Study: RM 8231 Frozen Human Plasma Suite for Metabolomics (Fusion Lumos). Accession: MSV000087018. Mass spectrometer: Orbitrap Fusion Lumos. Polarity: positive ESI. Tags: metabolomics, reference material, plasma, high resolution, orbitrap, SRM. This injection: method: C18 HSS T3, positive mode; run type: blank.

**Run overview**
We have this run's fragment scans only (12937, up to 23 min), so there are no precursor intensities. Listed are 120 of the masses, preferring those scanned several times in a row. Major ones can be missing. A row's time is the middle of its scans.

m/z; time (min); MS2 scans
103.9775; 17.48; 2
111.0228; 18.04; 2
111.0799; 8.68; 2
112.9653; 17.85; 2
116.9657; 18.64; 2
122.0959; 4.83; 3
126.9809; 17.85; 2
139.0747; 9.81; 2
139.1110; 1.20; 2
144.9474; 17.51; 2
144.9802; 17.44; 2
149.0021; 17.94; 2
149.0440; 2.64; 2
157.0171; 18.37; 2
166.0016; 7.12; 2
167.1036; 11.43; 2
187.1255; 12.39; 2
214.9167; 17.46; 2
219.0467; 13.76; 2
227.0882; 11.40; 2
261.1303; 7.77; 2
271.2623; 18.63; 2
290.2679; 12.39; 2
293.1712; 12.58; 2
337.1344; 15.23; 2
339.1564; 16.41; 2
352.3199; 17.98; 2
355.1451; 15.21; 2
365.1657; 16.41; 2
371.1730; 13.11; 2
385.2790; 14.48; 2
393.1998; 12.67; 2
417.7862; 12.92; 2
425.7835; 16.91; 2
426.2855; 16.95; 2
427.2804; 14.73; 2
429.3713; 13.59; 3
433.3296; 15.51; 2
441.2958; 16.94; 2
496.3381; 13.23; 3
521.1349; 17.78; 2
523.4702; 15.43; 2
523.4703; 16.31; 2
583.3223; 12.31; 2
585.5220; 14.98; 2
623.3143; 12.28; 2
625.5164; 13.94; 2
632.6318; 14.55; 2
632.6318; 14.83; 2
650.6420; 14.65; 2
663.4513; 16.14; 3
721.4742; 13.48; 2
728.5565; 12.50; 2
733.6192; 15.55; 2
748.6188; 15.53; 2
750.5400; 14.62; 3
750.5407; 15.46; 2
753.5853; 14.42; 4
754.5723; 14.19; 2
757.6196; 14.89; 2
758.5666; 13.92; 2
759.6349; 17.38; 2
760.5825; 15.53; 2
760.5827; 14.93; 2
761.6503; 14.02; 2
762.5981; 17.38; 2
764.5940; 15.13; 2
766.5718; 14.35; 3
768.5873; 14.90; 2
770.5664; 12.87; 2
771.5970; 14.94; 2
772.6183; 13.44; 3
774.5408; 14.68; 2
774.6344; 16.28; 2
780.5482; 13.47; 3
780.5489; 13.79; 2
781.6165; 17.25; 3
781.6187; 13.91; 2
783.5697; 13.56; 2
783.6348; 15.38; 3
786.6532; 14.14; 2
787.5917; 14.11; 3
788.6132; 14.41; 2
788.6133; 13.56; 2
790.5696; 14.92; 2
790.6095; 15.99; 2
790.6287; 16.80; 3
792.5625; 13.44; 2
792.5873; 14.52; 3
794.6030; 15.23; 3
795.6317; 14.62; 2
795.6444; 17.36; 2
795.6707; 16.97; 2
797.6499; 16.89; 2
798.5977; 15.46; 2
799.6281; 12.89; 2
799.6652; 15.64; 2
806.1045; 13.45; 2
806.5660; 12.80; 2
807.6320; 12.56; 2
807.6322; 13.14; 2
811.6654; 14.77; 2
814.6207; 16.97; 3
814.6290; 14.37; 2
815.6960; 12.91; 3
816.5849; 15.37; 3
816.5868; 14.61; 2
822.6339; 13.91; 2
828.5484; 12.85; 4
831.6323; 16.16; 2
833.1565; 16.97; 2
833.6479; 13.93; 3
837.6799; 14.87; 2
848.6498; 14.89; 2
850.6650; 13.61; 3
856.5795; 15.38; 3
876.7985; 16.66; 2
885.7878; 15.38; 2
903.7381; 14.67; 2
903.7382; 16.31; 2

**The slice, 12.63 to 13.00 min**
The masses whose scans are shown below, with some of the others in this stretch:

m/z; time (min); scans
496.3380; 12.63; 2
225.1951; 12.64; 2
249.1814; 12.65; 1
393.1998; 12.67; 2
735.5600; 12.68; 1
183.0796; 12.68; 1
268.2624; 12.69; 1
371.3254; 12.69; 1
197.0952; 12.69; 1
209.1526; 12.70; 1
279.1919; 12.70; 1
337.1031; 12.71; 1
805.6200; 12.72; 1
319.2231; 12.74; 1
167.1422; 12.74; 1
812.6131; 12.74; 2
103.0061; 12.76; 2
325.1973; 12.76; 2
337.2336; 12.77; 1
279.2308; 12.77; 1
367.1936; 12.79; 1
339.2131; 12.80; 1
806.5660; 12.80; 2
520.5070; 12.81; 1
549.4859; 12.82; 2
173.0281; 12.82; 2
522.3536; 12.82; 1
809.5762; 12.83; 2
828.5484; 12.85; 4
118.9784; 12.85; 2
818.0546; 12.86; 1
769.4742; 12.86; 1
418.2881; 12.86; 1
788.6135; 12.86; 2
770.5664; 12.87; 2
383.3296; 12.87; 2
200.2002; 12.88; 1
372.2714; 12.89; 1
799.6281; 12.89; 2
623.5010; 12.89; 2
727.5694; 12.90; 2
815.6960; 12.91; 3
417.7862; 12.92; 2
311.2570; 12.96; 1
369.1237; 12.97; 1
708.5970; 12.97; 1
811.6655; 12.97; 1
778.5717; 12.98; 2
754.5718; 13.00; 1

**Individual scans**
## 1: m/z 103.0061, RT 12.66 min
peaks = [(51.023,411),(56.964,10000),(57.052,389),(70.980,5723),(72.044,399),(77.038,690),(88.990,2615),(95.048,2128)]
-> Reads as calcium adduct ion (CaC2H7O2+). Confidence 0.65.

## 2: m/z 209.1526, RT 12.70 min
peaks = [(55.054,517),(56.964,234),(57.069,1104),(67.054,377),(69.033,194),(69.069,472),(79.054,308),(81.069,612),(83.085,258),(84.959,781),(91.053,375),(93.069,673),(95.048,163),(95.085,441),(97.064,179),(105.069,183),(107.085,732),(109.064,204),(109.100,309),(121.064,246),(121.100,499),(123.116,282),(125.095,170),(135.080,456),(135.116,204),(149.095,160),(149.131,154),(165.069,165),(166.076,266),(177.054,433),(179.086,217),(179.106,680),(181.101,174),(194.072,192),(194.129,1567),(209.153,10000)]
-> Ion C13H21O2+, likely [M+H]+ of C13H20O2; structure open. Confidence 0.91.
Peak formulas, by exact mass:
  55.054 C4H7+
  57.069 C4H9+
  67.054 C5H7+
  69.033 C4H5O+
  69.069 C5H9+
  79.054 C6H7+
  81.069 C6H9+
  83.085 C6H11+
  91.053 C7H7+
  93.069 C7H9+
  95.048 C6H7O+
  95.085 C7H11+
  97.064 C6H9O+
  105.069 C8H9+
  107.085 C8H11+
  109.064 C7H9O+
  109.100 C8H13+
  121.064 C8H9O+
  121.100 C9H13+
  123.116 C9H15+
  125.095 C8H13O+
  135.080 C9H11O+
  135.116 C10H15+
  149.095 C10H13O+
  149.131 C11H17+
  179.106 C11H15O2+
  194.129 C12H18O2+•
  209.153 precursor

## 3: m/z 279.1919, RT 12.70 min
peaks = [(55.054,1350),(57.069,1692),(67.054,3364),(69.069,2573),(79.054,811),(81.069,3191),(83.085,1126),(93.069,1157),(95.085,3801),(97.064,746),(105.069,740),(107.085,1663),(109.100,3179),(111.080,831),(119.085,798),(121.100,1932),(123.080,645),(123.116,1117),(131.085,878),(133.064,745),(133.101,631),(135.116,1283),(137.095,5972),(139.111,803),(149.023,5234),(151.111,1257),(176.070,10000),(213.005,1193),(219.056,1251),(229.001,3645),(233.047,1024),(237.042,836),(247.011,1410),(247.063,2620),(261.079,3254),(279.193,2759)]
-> Best ion formula, uncertain: C17H27O3+. Confidence 0.78.
Peak formulas, by exact mass:
  55.054 C4H7+
  57.069 C4H9+
  67.054 C5H7+
  69.069 C5H9+
  79.054 C6H7+
  81.069 C6H9+
  83.085 C6H11+
  93.069 C7H9+
  95.085 C7H11+
  97.064 C6H9O+
  105.069 C8H9+
  107.085 C8H11+
  109.100 C8H13+
  111.080 C7H11O+
  119.085 C9H11+
  121.100 C9H13+
  123.080 C8H11O+
  123.116 C9H15+
  131.085 C10H11+
  133.064 C9H9O+
  133.101 C10H13+
  135.116 C10H15+
  137.095 C9H13O+
  139.111 C9H15O+
  151.111 C10H15O+
  279.193 precursor

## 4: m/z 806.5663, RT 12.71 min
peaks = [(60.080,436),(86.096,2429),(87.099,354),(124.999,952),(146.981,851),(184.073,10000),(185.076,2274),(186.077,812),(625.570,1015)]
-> [M+H]+ of PC 38:6, C46H80NO8P. Confidence 0.95.
Peak formulas, by exact mass:
  60.080 C3H10N+
  86.096 C5H12N+
  124.999 C2H6O4P+
  184.073 C5H15NO4P+
  625.570 C39H77O5+

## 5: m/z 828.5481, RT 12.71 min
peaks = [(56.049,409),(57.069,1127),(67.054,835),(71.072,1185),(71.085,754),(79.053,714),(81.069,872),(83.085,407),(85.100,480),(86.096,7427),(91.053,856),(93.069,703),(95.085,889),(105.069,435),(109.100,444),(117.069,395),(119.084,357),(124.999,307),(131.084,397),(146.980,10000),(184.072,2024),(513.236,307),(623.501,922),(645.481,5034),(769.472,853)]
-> Comes out with scan 4, and the two masses fit one molecule, C46H80NO8P, as [M+H]+ there and [M+Na]+ here. The ion is then C46H80NNaO8P+.
Peak formulas, by exact mass:
  56.049 C3H6N+
  57.069 C4H9+
  67.054 C5H7+
  71.085 C5H11+
  79.053 C6H7+
  81.069 C6H9+
  83.085 C6H11+
  85.100 C6H13+
  86.096 C5H12N+
  91.053 C7H7+
  93.069 C7H9+
  95.085 C7H11+
  105.069 C8H9+
  109.100 C8H13+
  146.980 C2H5NaO4P+
  769.472 C43H71NaO8P+

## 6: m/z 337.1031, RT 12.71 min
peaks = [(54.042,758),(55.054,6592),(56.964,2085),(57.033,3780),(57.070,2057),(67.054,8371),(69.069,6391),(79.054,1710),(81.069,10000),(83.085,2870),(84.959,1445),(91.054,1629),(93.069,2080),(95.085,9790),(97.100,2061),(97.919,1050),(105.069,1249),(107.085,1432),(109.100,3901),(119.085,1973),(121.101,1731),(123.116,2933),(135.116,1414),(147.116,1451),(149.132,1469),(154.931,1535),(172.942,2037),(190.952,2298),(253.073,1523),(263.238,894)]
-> Ion C18H18NaO5+, likely [M+Na]+ of C18H18O5; structure open. Confidence 0.76.
Peak formulas, by exact mass:
  55.054 C4H7+
  57.033 C3H5O+
  57.070 C4H9+
  67.054 C5H7+
  69.069 C5H9+
  79.054 C6H7+
  81.069 C6H9+
  83.085 C6H11+
  91.054 C7H7+
  93.069 C7H9+
  95.085 C7H11+
  97.100 C7H13+
  105.069 C8H9+
  107.085 C8H11+
  109.100 C8H13+
  119.085 C9H11+
  121.101 C9H13+
  135.116 C10H15+
  147.116 C11H15+

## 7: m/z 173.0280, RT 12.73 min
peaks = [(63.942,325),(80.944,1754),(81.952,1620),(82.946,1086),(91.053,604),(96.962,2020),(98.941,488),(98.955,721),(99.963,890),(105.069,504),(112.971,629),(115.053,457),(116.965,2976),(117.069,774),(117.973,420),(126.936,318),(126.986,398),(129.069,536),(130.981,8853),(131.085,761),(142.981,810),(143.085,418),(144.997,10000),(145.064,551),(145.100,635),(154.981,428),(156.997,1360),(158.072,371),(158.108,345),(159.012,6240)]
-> Reads as inorganic or metal-containing ion. This scan alone may not settle the call. Confidence 0.78.

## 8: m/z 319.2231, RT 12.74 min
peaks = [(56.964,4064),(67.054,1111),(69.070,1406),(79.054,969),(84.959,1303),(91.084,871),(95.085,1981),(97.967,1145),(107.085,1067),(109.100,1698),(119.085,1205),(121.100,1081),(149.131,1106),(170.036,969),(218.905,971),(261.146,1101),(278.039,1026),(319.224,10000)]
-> Low-mass fragments fit 119.085 C9H11+, 109.100 C8H13+, 107.085 C8H11+, 95.085 C7H11+, 79.054 C6H7+, 69.070 C5H9+, 67.054 C5H7+.

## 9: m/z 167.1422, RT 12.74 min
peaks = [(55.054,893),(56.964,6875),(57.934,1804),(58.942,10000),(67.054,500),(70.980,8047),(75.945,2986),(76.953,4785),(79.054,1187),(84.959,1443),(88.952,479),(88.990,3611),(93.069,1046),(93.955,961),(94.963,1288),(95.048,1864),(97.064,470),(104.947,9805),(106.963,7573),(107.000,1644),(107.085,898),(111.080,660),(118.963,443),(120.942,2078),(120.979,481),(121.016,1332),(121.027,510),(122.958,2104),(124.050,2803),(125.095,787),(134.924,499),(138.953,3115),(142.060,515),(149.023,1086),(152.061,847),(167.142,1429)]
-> Low-mass fragments fit 125.095 C8H13O+, 111.080 C7H11O+, 107.085 C8H11+, 95.048 C6H7O+, 93.069 C7H9+, 79.054 C6H7+, 55.054 C4H7+.

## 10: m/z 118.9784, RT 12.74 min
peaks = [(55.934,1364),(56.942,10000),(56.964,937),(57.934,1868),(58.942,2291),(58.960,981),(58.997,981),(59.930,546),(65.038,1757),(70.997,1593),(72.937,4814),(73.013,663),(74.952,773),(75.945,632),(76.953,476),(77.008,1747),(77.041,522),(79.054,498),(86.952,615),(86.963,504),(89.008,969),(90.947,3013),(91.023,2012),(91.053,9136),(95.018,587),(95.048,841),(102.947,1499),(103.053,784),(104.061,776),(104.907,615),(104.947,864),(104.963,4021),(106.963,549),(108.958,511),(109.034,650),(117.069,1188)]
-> Reads as iron adduct ion (FeC2H7O2+). Confidence 0.97.

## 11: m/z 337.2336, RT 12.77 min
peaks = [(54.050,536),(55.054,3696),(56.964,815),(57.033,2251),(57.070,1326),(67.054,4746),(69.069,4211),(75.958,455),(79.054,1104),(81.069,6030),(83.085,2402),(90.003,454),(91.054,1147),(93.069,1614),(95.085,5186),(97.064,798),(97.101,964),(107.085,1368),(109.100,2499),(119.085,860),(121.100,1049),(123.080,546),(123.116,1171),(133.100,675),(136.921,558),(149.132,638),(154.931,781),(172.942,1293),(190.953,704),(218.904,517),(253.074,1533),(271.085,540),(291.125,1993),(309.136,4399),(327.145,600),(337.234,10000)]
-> Best ion formula, uncertain: C18H34NaO4+. Confidence 0.53.
Peak formulas, by exact mass:
  55.054 C4H7+
  57.033 C3H5O+
  57.070 C4H9+
  67.054 C5H7+
  69.069 C5H9+
  79.054 C6H7+
  81.069 C6H9+
  83.085 C6H11+
  91.054 C7H7+
  93.069 C7H9+
  95.085 C7H11+
  97.064 C6H9O+
  97.101 C7H13+
  107.085 C8H11+
  109.100 C8H13+
  119.085 C9H11+
  121.100 C9H13+
  123.080 C8H11O+
  123.116 C9H15+
  133.100 C10H13+
  149.132 C11H17+
  337.234 precursor

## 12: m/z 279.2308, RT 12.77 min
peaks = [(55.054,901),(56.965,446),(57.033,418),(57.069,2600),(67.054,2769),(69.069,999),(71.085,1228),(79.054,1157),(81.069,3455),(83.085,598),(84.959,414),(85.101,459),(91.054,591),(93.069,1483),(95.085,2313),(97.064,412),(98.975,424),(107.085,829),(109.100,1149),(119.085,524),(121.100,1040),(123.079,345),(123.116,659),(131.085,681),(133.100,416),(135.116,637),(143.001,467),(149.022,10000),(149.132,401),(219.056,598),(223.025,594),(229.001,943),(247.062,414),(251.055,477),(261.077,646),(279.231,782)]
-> Composition C18H31O2+; not identified further. Confidence 1.00.
Peak formulas, by exact mass:
  55.054 C4H7+
  57.033 C3H5O+
  57.069 C4H9+
  67.054 C5H7+
  69.069 C5H9+
  71.085 C5H11+
  79.054 C6H7+
  81.069 C6H9+
  83.085 C6H11+
  85.101 C6H13+
  91.054 C7H7+
  93.069 C7H9+
  95.085 C7H11+
  97.064 C6H9O+
  107.085 C8H11+
  109.100 C8H13+
  119.085 C9H11+
  121.100 C9H13+
  123.116 C9H15+
  131.085 C10H11+
  133.100 C10H13+
  135.116 C10H15+
  149.132 C11H17+
  279.231 precursor

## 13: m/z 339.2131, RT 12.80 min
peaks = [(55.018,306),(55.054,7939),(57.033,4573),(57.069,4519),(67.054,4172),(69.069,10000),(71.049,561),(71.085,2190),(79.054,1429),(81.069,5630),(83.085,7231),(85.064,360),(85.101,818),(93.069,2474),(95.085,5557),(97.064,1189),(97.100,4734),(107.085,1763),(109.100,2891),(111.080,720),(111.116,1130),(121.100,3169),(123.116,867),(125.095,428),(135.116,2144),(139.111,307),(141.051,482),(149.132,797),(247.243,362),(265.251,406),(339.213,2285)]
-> Tentative formulas, best first: C17H32NaO5+, score 0.15. Low-mass fragments fit 149.132 C11H17+, 135.116 C10H15+, 123.116 C9H15+, 121.100 C9H13+, 111.116 C8H15+, 111.080 C7H11O+, 109.100 C8H13+, 107.085 C8H11+, 97.100 C7H13+, 97.064 C6H9O+, 95.085 C7H11+, 93.069 C7H9+, 85.101 C6H13+, 83.085 C6H11+, 81.069 C6H9+, 79.054 C6H7+, 71.085 C5H11+, 71.049 C4H7O+, 69.069 C5H9+, 67.054 C5H7+, 57.069 C4H9+, 57.033 C3H5O+, 55.054 C4H7+.

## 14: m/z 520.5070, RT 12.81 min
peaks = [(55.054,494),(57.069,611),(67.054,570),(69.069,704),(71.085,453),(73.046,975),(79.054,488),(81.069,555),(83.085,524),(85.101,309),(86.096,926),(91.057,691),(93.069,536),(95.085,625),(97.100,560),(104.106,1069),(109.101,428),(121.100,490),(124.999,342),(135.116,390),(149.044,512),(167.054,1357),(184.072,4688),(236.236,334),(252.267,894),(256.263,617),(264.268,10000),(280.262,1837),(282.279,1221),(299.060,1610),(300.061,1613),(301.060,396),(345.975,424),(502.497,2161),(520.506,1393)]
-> ceramide; Cer 18:1;O2/16:0; C34H67NO3; [M+H-H2O]+.
Peak formulas, by exact mass:
  55.054 C4H7+
  57.069 C4H9+
  67.054 C5H7+
  69.069 C5H9+
  71.085 C5H11+
  79.054 C6H7+
  81.069 C6H9+
  83.085 C6H11+
  93.069 C7H9+
  95.085 C7H11+
  97.100 C7H13+
  109.101 C8H13+
  121.100 C9H13+
  252.267 C17H34N+
  264.268 C18H34N+
  280.262 C18H34NO+
  520.506 precursor

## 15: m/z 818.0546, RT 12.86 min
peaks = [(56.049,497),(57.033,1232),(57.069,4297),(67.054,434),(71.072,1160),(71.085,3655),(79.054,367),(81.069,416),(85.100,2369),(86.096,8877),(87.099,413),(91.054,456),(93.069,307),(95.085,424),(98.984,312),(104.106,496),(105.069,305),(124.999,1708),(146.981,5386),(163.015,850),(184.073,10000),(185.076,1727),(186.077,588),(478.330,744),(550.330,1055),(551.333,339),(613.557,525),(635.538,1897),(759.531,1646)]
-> Low-mass fragments fit 86.096 C5H12N+, 85.100 C6H13+, 71.085 C5H11+, 57.069 C4H9+, 57.033 C3H5O+.

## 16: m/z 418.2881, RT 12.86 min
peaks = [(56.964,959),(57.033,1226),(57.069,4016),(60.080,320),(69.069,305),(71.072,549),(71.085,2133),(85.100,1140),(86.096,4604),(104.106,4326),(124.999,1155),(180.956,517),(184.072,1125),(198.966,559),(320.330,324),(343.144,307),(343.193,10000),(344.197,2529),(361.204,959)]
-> Low-mass fragments fit 104.106 C5H14NO+, 86.096 C5H12N+, 85.100 C6H13+, 71.085 C5H11+, 57.069 C4H9+, 57.033 C3H5O+. Often a marker: 104.106 (choline); isomers are possible.

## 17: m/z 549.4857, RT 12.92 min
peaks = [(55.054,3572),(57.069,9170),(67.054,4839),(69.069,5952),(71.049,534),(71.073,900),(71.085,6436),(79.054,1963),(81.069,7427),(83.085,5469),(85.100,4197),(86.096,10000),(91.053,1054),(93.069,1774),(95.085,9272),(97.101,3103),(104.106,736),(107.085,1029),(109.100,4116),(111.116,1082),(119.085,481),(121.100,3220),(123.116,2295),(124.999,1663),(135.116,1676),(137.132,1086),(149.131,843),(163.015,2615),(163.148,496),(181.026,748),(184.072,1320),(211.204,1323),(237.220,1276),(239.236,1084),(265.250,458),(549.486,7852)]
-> Low-mass fragments fit 149.131 C11H17+, 137.132 C10H17+, 135.116 C10H15+, 123.116 C9H15+, 121.100 C9H13+, 111.116 C8H15+, 109.100 C8H13+, 107.085 C8H11+, 104.106 C5H14NO+, 97.101 C7H13+, 95.085 C7H11+, 93.069 C7H9+, 91.053 C7H7+, 86.096 C5H12N+, 85.100 C6H13+, 83.085 C6H11+, 81.069 C6H9+, 79.054 C6H7+, 71.085 C5H11+, 71.049 C4H7O+, 69.069 C5H9+, 67.054 C5H7+, 57.069 C4H9+, 55.054 C4H7+.

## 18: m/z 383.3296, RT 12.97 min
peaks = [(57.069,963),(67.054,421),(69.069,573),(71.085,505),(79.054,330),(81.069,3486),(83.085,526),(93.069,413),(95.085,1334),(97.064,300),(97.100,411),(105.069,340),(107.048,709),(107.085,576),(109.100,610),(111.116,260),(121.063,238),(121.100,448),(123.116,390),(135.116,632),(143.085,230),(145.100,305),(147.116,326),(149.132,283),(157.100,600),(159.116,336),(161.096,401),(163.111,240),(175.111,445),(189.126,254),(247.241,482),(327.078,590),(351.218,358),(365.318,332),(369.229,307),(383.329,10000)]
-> [M+H]+ of C27H42O; a weak lead is 3,5-cholestadien-7-one, CC(C)CCCC(C)C1CCC2C3C(=O)C=C4C=CCCC4(C)C3CCC12C or something close to it. Confidence 0.51.
Peak formulas, by exact mass:
  57.069 C4H9+
  67.054 C5H7+
  69.069 C5H9+
  71.085 C5H11+
  79.054 C6H7+
  81.069 C6H9+
  83.085 C6H11+
  93.069 C7H9+
  95.085 C7H11+
  97.064 C6H9O+
  97.100 C7H13+
  105.069 C8H9+
  107.048 C7H7O+
  107.085 C8H11+
  109.100 C8H13+
  111.116 C8H15+
  121.063 C8H9O+
  121.100 C9H13+
  123.116 C9H15+
  135.116 C10H15+
  143.085 C11H11+
  145.100 C11H13+
  147.116 C11H15+
  149.132 C11H17+
  157.100 C12H13+
  159.116 C12H15+
  163.111 C11H15O+
  175.111 C12H15O+
  189.126 C13H17O+
  247.241 C18H31+
  365.318 C27H41+
  383.329 precursor
Chance of each structure for C27H42O [M+H]+:
  3,5-cholestadien-7-one, CC(C)CCCC(C)C1CCC2C3C(=O)C=C4C=CCCC4(C)C3CCC12C: 41%
  CC(C)CCCC(C)C1CCC2C3=CC=C4CC(=O)CCC4(C)C3CCC21C: 20%
  CC(C)CCCC(C)C1CCC2C3=CC(=O)C4CC=CCC4(C)C3CCC21C: 6%
  not listed: 33%

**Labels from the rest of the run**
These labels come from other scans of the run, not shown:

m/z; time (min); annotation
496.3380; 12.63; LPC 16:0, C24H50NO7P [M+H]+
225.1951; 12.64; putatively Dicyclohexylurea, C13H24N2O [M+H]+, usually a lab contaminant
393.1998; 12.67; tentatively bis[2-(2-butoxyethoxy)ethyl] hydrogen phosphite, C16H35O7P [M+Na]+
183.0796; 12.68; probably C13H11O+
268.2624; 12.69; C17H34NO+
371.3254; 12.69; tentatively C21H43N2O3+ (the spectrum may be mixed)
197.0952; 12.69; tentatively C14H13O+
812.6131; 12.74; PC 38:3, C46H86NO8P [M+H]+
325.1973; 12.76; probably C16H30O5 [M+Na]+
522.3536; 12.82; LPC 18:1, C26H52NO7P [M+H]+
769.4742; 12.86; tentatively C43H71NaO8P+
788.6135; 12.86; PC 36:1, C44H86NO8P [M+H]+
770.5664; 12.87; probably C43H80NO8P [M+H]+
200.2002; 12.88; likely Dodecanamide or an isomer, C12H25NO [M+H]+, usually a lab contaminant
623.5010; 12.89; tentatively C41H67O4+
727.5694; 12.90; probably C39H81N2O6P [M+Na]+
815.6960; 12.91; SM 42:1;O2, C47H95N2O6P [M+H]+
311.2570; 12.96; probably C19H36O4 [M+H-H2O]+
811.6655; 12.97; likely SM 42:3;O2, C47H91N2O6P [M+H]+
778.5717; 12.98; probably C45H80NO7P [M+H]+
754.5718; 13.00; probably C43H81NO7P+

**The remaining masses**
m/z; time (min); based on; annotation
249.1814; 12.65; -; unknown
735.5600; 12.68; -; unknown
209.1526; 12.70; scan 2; probably C13H20O2 [M+H]+
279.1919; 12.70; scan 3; tentatively C17H27O3+
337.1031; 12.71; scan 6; probably C18H18O5 [M+Na]+
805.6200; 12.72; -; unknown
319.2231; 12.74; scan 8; unknown
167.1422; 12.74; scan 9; unknown
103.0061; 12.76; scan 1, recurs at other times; probably a calcium adduct ion (perhaps background, or a peak's tail)
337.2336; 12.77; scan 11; tentatively C18H34NaO4+
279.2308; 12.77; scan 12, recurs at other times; C18H31O2+ (perhaps background, or a peak's tail)
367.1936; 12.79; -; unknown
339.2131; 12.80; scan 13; unknown
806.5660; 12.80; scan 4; PC 38:6, C46H80NO8P [M+H]+
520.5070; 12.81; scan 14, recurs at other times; Cer 18:1;O2/16:0, C34H67NO3 [M+H-H2O]+ (perhaps background, or a peak's tail)
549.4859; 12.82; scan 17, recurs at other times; unknown (perhaps background, or a peak's tail)
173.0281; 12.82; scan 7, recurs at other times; probably an inorganic or metal-containing ion (perhaps background, or a peak's tail)
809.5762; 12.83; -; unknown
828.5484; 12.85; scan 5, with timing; probably [M+Na]+ of the molecule that gives 806.5660 (PC 38:6)
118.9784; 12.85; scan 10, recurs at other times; probably an iron adduct ion (perhaps background, or a peak's tail)
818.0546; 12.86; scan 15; unknown
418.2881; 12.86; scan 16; unknown
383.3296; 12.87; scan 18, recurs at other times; tentatively 3,5-cholestadien-7-one or an isomer, C27H42O [M+H]+ (perhaps background, or a peak's tail)
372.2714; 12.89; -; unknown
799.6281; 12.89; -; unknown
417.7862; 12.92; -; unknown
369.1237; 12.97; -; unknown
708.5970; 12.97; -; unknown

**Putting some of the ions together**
- At 12.80 min, 2 masses probably come from one molecule, PC 38:6 (C46H80NO8P): 806.5660 [M+H]+ and 828.5484 [M+Na]+.